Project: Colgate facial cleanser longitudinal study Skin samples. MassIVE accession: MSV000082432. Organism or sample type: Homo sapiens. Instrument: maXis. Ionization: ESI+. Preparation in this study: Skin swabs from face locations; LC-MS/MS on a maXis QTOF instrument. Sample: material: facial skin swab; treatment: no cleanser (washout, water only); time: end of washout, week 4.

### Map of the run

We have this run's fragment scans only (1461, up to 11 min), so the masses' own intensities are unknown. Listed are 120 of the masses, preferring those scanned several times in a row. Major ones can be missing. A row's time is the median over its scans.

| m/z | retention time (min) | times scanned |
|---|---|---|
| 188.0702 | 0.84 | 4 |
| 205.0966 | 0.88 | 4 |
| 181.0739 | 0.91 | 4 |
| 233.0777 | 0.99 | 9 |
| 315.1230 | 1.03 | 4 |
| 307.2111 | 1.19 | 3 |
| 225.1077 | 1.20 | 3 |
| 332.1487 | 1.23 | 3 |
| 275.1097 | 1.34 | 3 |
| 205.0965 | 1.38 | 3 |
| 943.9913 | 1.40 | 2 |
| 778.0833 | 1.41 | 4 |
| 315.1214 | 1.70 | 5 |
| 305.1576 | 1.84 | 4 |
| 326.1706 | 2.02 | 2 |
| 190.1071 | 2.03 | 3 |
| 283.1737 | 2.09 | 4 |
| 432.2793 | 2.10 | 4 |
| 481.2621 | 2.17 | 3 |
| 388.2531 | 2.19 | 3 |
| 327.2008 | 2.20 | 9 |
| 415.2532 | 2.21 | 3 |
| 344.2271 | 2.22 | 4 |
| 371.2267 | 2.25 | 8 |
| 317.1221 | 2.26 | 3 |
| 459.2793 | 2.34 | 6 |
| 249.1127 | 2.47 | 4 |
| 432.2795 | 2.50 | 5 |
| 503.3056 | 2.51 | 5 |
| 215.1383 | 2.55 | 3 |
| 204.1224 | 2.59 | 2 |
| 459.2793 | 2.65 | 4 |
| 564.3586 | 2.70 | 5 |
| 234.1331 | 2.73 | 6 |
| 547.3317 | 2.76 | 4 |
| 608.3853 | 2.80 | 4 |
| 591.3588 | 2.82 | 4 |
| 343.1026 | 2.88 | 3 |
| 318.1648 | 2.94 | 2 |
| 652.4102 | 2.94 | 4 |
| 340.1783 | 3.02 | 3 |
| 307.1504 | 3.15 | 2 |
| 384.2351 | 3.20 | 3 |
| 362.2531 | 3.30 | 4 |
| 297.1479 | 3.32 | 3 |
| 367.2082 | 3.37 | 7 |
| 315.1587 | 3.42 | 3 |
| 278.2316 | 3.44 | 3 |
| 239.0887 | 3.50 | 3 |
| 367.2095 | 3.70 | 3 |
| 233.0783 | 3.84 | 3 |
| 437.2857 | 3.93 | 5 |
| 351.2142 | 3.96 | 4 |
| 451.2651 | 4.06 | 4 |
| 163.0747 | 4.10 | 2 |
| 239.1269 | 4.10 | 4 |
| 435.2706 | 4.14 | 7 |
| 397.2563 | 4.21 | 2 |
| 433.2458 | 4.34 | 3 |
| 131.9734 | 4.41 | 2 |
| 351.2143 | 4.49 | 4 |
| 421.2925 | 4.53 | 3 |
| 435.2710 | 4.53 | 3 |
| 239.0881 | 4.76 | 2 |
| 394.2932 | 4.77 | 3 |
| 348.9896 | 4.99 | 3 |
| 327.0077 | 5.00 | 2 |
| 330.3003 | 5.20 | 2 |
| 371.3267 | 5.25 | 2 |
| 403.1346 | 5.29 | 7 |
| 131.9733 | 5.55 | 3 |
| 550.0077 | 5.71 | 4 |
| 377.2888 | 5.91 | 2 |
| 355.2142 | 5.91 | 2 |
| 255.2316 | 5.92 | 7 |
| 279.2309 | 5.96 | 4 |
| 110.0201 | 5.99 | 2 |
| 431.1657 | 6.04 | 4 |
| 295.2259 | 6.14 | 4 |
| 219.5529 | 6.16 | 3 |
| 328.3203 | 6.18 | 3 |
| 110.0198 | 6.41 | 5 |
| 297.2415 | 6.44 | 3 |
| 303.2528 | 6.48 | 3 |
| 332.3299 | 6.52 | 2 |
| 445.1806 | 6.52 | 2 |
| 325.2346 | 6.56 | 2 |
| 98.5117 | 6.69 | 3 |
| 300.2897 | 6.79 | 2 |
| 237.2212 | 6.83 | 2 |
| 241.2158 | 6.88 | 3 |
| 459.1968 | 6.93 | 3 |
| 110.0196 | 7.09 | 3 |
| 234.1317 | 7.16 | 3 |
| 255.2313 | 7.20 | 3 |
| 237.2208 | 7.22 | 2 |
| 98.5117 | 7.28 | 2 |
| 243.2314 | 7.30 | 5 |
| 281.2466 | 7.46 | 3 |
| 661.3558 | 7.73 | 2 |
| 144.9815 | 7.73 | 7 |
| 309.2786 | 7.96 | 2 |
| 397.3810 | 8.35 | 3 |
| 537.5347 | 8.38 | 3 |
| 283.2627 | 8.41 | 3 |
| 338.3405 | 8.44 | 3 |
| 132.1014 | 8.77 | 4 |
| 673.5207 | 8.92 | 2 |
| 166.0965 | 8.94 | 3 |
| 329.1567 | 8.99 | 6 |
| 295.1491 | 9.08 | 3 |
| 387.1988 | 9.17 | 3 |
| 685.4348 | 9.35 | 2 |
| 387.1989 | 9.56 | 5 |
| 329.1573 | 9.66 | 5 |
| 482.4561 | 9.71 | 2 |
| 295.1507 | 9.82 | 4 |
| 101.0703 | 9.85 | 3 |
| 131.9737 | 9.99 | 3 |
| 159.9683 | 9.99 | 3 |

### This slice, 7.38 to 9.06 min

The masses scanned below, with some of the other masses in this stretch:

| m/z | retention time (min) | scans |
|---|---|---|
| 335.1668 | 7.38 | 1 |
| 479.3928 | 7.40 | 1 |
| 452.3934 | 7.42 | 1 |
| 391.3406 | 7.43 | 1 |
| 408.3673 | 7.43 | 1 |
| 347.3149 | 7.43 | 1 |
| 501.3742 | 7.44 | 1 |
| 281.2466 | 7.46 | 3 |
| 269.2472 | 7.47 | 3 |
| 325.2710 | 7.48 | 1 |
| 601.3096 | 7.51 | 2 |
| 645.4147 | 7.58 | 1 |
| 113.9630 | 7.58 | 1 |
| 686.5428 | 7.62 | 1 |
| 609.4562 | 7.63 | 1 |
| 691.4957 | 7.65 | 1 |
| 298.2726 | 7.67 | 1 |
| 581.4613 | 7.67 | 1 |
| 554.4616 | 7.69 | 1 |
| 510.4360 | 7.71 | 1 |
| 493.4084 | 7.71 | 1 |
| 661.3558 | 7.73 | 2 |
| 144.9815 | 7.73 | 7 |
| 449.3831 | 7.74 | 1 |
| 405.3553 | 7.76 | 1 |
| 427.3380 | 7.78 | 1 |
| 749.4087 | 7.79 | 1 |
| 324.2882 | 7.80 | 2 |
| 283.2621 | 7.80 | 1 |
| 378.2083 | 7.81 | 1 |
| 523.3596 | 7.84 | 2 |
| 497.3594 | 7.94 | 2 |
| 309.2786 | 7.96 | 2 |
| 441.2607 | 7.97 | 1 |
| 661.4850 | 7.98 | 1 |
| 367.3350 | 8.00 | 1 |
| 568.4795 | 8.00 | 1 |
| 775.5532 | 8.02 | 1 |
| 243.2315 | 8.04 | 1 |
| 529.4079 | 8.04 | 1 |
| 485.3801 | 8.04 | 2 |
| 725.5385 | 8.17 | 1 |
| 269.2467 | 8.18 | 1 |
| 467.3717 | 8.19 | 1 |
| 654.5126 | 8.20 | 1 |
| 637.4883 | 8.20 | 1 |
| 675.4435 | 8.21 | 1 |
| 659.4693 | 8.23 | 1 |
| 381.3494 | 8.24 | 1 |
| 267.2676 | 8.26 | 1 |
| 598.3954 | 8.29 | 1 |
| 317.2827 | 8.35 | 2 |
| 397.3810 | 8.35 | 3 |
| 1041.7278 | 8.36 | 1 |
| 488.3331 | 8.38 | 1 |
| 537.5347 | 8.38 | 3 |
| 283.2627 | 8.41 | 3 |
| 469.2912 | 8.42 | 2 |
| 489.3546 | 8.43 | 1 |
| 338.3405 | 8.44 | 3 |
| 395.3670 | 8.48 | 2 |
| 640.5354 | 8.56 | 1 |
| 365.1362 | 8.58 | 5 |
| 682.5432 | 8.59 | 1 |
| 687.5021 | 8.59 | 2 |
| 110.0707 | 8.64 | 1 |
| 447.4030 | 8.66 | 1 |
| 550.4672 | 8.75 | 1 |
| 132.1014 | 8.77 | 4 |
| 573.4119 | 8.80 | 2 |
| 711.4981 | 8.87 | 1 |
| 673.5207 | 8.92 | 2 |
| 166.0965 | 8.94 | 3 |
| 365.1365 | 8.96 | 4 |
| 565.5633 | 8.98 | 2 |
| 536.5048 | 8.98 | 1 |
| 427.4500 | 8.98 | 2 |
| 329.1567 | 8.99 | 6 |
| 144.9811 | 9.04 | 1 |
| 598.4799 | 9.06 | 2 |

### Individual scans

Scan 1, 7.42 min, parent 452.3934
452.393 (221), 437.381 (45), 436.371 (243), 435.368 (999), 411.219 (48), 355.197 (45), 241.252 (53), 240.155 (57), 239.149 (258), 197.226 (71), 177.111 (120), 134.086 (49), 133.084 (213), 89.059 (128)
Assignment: Assigned product ions: 435.368 C24H51O6+, 239.149 C10H23O6+. Tentatively CCCCCCCCCCCCCCOCCOCCOCCOCCOCCO or a related isomer (C24H50O6, [M+NH4]+). Confidence 0.62. Class: Organooxygen compounds.

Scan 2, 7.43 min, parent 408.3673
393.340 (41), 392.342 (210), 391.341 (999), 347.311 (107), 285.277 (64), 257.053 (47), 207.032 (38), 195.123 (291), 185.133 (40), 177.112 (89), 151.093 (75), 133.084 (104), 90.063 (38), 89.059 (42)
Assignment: Peaks explained: 391.341 C22H47O5+, 195.123 C8H19O5+. Tentatively 2-[2-[2-(2-tetradecoxyethoxy)ethoxy]ethoxy]ethanol, CCCCCCCCCCCCCCOCCOCCOCCOCCO or a related isomer (C22H46O5, [M+NH4]+). Confidence 0.59. Class: Organooxygen compounds.

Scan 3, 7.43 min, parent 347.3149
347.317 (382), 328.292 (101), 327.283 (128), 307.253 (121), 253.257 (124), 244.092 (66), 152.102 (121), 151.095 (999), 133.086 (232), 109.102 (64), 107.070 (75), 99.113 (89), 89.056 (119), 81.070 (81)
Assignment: C20H43O4+; most likely C20H42O4 as [M+H]+. No structure assigned. A better scan would help confirm this. Confidence 0.87.
Chance of each structure for C20H42O4 [M+H]+: 2-[2-(2-tetradecoxyethoxy)ethoxy]ethanol, CCCCCCCCCCCCCCOCCOCCOCCO (0.35) | 1-[2-[2-(2-hexoxyethoxy)ethoxy]ethoxy]octane, CCCCCCCCOCCOCCOCCOCCCCCC (0.04) | 2-[2-(2-tetradecan-7-yloxyethoxy)ethoxy]ethanol, CCCCCCCC(CCCCCC)OCCOCCOCCO (0.03) | none of these (0.58)

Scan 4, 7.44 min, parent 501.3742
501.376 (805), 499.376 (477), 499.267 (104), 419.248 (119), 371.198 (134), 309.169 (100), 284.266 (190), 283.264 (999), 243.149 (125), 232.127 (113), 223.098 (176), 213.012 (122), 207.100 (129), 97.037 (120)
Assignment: Ion formula probably C26H54NaO7+. This ion alone may not settle the call.

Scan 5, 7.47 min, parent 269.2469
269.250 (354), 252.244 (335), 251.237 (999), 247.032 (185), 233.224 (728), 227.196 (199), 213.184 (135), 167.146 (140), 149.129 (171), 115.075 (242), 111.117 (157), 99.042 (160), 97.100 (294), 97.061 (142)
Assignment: The ion is C17H33O2+.

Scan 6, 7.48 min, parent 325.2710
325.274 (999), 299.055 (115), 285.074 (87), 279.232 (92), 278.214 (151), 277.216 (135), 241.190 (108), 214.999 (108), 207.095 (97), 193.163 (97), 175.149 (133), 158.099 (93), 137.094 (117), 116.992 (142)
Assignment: Ion formula probably C20H37O3+. A better scan would help confirm this.

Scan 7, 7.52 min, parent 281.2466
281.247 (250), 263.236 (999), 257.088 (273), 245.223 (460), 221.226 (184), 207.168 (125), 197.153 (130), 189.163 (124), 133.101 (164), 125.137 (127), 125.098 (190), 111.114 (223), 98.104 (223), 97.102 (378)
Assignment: A weak lead: FA 18:2, C18H32O2, [M+H]+.

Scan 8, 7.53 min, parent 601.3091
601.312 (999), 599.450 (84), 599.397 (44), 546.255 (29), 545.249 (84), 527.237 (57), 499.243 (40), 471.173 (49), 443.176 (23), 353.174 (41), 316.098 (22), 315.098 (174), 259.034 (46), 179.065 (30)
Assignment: C28H51NaO10P+; most likely C28H51O10P as [M+Na]+. No structure assigned. A better scan would help confirm this. Confidence 0.79.

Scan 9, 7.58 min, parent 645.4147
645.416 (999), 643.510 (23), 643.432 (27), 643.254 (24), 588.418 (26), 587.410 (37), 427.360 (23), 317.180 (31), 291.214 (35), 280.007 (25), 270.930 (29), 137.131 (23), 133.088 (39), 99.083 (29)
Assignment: The ion is C32H62NaO11+. A better scan would help confirm this.

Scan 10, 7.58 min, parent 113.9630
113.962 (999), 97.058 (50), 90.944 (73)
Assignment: Likely inorganic or metal-containing ion. A better scan would help confirm this. Confidence 0.75.

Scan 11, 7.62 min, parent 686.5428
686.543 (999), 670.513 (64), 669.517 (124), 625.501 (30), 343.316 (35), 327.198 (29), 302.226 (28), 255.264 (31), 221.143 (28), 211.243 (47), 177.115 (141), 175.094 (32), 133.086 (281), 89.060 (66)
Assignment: Fragment formulas: 669.517 C35H73O11+, 133.086 C6H13O3+, 89.060 C4H9O2+. Ion formula probably C35H76NO11+. Confidence 0.83.

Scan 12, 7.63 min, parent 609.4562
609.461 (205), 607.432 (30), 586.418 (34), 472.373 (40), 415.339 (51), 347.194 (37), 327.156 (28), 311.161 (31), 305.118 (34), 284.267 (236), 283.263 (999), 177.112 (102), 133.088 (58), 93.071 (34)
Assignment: Tentatively CCCCCCCCCCCCCCCC(=O)OCCOCCOCCOCCOCCOCCOCCOCCO or a related isomer (C32H64O10, [M+H]+). Confidence 0.69.

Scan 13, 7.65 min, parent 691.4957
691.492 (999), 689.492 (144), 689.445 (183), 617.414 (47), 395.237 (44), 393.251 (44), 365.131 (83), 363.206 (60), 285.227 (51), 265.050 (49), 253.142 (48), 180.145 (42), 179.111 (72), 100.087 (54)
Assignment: Ion formula probably C35H72NaO11+. This ion alone may not settle the call.

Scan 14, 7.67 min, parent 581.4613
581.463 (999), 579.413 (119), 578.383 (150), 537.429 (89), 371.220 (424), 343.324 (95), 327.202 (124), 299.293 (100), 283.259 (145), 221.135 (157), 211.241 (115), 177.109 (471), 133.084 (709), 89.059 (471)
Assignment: The ion is C31H65O9+. A better scan would help confirm this.

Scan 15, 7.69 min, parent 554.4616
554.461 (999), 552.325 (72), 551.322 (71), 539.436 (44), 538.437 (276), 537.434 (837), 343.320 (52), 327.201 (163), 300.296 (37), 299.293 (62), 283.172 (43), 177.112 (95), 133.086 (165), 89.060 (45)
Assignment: Tentatively CCCCCCCCCCCCCCCOCCOCCOCCOCCOCCOCCOCCO or a related isomer (C29H60O8, [M+NH4]+). Confidence 0.64. Class: Organooxygen compounds.

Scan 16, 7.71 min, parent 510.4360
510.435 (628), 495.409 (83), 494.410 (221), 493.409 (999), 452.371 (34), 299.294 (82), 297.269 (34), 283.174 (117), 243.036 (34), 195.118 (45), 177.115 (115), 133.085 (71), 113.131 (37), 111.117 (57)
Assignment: Tentatively CCCCCCCCCCCCCCCOCCOCCOCCOCCOCCOCCO or a related isomer (C27H56O7, [M+NH4]+). Confidence 0.60. Class: Organooxygen compounds.

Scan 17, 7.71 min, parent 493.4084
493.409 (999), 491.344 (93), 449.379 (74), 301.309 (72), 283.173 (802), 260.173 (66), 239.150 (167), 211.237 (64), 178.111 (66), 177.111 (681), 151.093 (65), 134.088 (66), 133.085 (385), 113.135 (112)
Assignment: Elutes with scan 16, and the two masses fit one molecule, C27H56O7, as [M+NH4]+ there and [M+H]+ here. The ion is then C27H57O7+.
Chance of each structure for C27H56O7 [M+H]+: CCCCCCCCCCCCCCCOCCOCCOCCOCCOCCOCCO (0.15) | CC(C)CCCC(C)CCCC(C)CCOCCOCCOCCOCCOCCOCCO (0.05) | none of these (0.80)

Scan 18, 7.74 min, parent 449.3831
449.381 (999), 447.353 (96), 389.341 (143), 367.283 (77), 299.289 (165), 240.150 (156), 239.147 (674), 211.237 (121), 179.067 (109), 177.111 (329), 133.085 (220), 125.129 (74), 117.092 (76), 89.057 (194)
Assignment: Assigned ions: 239.147 C10H23O6+, 117.092 C6H13O2+. Ion formula probably C25H53O6+.

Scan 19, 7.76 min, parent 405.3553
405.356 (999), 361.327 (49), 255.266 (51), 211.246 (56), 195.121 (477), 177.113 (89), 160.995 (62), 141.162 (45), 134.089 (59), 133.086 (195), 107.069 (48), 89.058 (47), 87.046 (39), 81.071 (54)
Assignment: Fragments: 255.266 C17H35O+, 195.121 C8H19O5+, 107.069 C4H11O3+. C23H49O5+; most likely C23H48O5 as [M+H]+. No structure assigned. Confidence 0.78.

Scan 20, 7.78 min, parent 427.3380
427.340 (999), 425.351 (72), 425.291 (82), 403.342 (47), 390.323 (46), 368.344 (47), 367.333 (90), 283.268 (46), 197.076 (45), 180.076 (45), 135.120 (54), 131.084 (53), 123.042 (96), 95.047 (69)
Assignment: Comes out with scan 19, and together they fit one molecule, C23H48O5, as [M+H]+ there and [M+Na]+ here. That would make the ion C23H48NaO5+.

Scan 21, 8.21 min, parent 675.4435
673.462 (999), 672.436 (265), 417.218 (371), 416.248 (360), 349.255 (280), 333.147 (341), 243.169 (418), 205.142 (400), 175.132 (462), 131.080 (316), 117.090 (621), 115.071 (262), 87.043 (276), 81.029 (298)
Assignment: Fragments with one fitting formula: 87.043 C4H7O2+.

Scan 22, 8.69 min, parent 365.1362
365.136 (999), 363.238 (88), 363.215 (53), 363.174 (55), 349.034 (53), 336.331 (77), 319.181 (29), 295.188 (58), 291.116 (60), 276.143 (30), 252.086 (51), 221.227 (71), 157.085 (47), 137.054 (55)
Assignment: Ion formula probably C20H22NaO5+. This ion alone may not settle the call.

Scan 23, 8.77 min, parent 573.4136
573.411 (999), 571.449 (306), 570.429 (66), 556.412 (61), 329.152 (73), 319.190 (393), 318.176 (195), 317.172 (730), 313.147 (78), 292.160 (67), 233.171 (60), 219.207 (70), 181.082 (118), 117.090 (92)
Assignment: Ion formula probably C33H58NaO6+. A better scan would help confirm this. Confidence 0.74.

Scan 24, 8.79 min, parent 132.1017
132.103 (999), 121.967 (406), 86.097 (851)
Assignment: Ion formula probably C6H14NO2+. A better scan would help confirm this. Confidence 0.74.
Chance of each structure for C6H13NO2 [M+H]+: Isoleucine, CCC(C)C(N)C(=O)O (0.21) | Leucine, CC(C)CC(N)C(=O)O (0.03) | none of these (0.76)

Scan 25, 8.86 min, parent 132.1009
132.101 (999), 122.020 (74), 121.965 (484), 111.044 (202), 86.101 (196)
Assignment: Ion formula probably C6H14NO2+.

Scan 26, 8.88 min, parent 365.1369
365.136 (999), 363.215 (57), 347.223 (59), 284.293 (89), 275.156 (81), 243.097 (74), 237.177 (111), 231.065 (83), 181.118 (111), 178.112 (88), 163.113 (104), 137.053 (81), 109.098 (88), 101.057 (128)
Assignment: Ion formula probably C20H22NaO5+. A better scan would help confirm this.

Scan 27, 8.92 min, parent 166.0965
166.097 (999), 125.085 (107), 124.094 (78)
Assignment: Ion formula probably C8H12N3O+. A better scan would help confirm this.

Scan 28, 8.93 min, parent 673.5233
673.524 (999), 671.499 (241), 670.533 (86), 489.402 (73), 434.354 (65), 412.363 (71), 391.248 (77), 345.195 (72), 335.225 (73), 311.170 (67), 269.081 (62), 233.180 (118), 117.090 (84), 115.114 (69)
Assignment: Ion formula probably C36H74NaO9+. This ion alone may not settle the call.

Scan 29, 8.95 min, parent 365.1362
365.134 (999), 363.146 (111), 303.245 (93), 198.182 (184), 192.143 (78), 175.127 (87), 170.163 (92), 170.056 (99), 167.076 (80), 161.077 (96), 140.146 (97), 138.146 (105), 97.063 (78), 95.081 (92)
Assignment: Ion formula probably C20H22NaO5+. A better scan would help confirm this.

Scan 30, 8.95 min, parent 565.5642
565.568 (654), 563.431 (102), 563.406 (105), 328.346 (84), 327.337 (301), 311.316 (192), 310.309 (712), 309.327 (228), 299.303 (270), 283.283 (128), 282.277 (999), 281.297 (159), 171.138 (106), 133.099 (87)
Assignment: Tentatively N-[2-(hexadecanoylamino)ethyl]octadecanamide, CCCCCCCCCCCCCCCCCC(=O)NCCNC(=O)CCCCCCCCCCCCCCC or a related isomer (C36H72N2O2, [M+H]+). Confidence 0.70.

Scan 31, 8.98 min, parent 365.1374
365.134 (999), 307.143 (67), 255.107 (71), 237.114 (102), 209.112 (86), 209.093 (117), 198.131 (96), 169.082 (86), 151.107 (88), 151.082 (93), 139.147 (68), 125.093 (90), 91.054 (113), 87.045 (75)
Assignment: Ion formula probably C20H22NaO5+. A better scan would help confirm this.

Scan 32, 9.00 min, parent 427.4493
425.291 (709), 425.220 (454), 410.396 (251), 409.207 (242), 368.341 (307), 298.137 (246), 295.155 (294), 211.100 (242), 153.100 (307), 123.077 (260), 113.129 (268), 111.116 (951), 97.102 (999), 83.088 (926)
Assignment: Ion formula probably C28H59O2+. Some main peaks are unassigned, so the spectrum may be mixed.

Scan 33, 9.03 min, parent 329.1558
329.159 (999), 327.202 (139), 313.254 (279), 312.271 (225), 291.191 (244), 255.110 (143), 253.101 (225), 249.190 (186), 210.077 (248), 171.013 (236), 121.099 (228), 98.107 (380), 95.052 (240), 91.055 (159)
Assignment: Losses from the precursor: HPO3 to 249.190. Fragments with one fitting formula: 91.055 C7H7+. Possible markers: 91.055 (benzyl or tropylium).

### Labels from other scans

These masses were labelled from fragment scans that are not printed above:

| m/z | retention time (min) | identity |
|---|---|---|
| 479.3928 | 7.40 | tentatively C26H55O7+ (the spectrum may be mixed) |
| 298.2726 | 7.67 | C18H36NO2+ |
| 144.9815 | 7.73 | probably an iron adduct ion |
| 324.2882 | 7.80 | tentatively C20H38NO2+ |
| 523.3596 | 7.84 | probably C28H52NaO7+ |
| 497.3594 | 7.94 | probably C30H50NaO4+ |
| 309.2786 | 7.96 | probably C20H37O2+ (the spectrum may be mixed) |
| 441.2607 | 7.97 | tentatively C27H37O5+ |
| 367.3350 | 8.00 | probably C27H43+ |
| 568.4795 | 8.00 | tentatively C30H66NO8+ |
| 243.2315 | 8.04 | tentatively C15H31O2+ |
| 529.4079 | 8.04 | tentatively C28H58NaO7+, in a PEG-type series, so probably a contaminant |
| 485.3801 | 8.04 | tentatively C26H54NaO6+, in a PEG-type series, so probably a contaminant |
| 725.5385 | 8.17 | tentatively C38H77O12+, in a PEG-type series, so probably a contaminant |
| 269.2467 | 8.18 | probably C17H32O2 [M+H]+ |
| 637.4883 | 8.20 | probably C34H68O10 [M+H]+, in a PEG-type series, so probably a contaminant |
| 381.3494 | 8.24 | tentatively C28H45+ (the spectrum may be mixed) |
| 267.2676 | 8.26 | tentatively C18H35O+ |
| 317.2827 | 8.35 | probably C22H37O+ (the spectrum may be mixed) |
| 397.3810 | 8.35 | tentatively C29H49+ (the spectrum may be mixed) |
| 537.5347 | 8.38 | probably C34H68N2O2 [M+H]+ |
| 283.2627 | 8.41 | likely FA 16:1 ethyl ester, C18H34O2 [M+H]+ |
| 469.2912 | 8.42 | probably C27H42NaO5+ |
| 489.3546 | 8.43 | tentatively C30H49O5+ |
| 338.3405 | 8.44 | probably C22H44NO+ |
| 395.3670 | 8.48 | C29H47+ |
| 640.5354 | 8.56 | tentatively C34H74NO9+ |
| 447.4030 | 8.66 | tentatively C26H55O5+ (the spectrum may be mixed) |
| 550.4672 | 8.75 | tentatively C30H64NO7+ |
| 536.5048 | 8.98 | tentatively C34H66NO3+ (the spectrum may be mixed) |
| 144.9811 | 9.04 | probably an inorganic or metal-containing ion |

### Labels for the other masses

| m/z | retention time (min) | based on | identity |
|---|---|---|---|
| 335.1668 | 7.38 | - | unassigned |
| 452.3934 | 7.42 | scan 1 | tentatively CCCCCCCCCCCCCCOCCOCCOCCOCCOCCO or an isomer, C24H50O6 [M+NH4]+, usually a lab contaminant |
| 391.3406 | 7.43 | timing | probably [M+H]+ of the molecule that gives 408.3673 (C22H46O5), usually a lab contaminant |
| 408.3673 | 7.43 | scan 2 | tentatively 2-[2-[2-(2-tetradecoxyethoxy)ethoxy]ethoxy]ethanol or an isomer, C22H46O5 [M+NH4]+, usually a lab contaminant |
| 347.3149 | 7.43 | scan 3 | probably C20H42O4 [M+H]+ |
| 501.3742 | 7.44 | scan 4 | tentatively C26H54NaO7+ |
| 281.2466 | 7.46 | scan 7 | tentatively FA 18:2, C18H32O2 [M+H]+ |
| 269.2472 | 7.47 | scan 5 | probably C17H33O2+ |
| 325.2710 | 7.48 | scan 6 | tentatively C20H37O3+ |
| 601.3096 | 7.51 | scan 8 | probably C28H51O10P [M+Na]+ |
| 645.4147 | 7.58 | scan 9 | probably C32H62NaO11+ |
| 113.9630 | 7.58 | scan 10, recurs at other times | probably an inorganic or metal-containing ion (perhaps background, or a peak's tail) |
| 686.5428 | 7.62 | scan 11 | tentatively C35H76NO11+ |
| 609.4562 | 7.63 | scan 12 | tentatively CCCCCCCCCCCCCCCC(=O)OCCOCCOCCOCCOCCOCCOCCOCCO or an isomer, C32H64O10 [M+H]+, usually a lab contaminant |
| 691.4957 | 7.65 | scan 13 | tentatively C35H72NaO11+ |
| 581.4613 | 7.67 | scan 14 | probably C31H65O9+ |
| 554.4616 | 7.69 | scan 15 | tentatively CCCCCCCCCCCCCCCOCCOCCOCCOCCOCCOCCOCCO or an isomer, C29H60O8 [M+NH4]+, usually a lab contaminant |
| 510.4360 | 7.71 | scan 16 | tentatively CCCCCCCCCCCCCCCOCCOCCOCCOCCOCCOCCO or an isomer, C27H56O7 [M+NH4]+, usually a lab contaminant |
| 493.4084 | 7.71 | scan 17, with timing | probably [M+H]+ of the molecule that gives 510.4360 (tentatively CCCCCCCCCCCCCCCOCCOCCOCCOCCOCCOCCO or an isomer), usually a lab contaminant |
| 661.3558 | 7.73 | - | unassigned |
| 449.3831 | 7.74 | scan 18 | tentatively C25H53O6+ |
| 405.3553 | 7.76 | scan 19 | probably C23H48O5 [M+H]+ |
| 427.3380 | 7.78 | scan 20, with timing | probably [M+Na]+ of the molecule that gives 405.3553 (C23H48O5) |
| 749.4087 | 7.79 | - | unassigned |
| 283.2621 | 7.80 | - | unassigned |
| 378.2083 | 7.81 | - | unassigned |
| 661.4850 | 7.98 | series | probably a PEG-type polymer or detergent, one of a series with steps of C2H4O |
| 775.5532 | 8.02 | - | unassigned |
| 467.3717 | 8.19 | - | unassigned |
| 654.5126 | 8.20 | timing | probably [M+NH4]+ of the molecule that gives 637.4883 (C34H68O10), in a PEG-type series, so probably a contaminant |
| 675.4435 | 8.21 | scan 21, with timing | probably [M+K]+ of the molecule that gives 637.4883 (C34H68O10), in a PEG-type series, so probably a contaminant |
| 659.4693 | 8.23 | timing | probably [M+Na]+ of the molecule that gives 637.4883 (C34H68O10), in a PEG-type series, so probably a contaminant |
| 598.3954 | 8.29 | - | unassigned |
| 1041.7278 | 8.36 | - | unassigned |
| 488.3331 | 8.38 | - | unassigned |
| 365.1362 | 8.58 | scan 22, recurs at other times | tentatively C20H22NaO5+ (perhaps background, or a peak's tail) |
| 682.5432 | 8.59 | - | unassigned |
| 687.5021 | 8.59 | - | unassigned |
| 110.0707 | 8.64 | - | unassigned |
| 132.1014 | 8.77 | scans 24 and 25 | tentatively C6H14NO2+ |
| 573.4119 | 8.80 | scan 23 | tentatively C33H58NaO6+ |
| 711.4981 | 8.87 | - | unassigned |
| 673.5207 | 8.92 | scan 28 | tentatively C36H74NaO9+ |
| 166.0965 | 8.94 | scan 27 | tentatively C8H12N3O+ |
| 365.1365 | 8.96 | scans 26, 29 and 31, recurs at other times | tentatively C20H22NaO5+ (perhaps background, or a peak's tail) |
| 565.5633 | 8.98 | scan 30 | tentatively N-[2-(hexadecanoylamino)ethyl]octadecanamide or an isomer, C36H72N2O2 [M+H]+, usually a lab contaminant |
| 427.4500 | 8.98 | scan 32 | tentatively C28H59O2+ (the spectrum may be mixed) |
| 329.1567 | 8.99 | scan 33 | unassigned |
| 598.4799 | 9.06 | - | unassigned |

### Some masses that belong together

- At 7.43 min, 2 masses probably come from one molecule, tentatively 2-[2-[2-(2-tetradecoxyethoxy)ethoxy]ethoxy]ethanol or an isomer (C22H46O5), usually a lab contaminant: 408.3673 [M+NH4]+ and 391.3406 [M+H]+.
- At 7.71 min, 2 masses probably come from one molecule, tentatively CCCCCCCCCCCCCCCOCCOCCOCCOCCOCCOCCO or an isomer (C27H56O7), usually a lab contaminant: 510.4360 [M+NH4]+ and 493.4084 [M+H]+.
- At 7.76 min, 2 masses probably come from one molecule, C23H48O5: 405.3553 [M+H]+ and 427.3380 [M+Na]+.
- At 8.20 min, 4 masses probably come from one molecule, C34H68O10, in a PEG-type series, so probably a contaminant: 637.4883 [M+H]+, 659.4693 [M+Na]+, 654.5126 [M+NH4]+ and 675.4435 [M+K]+.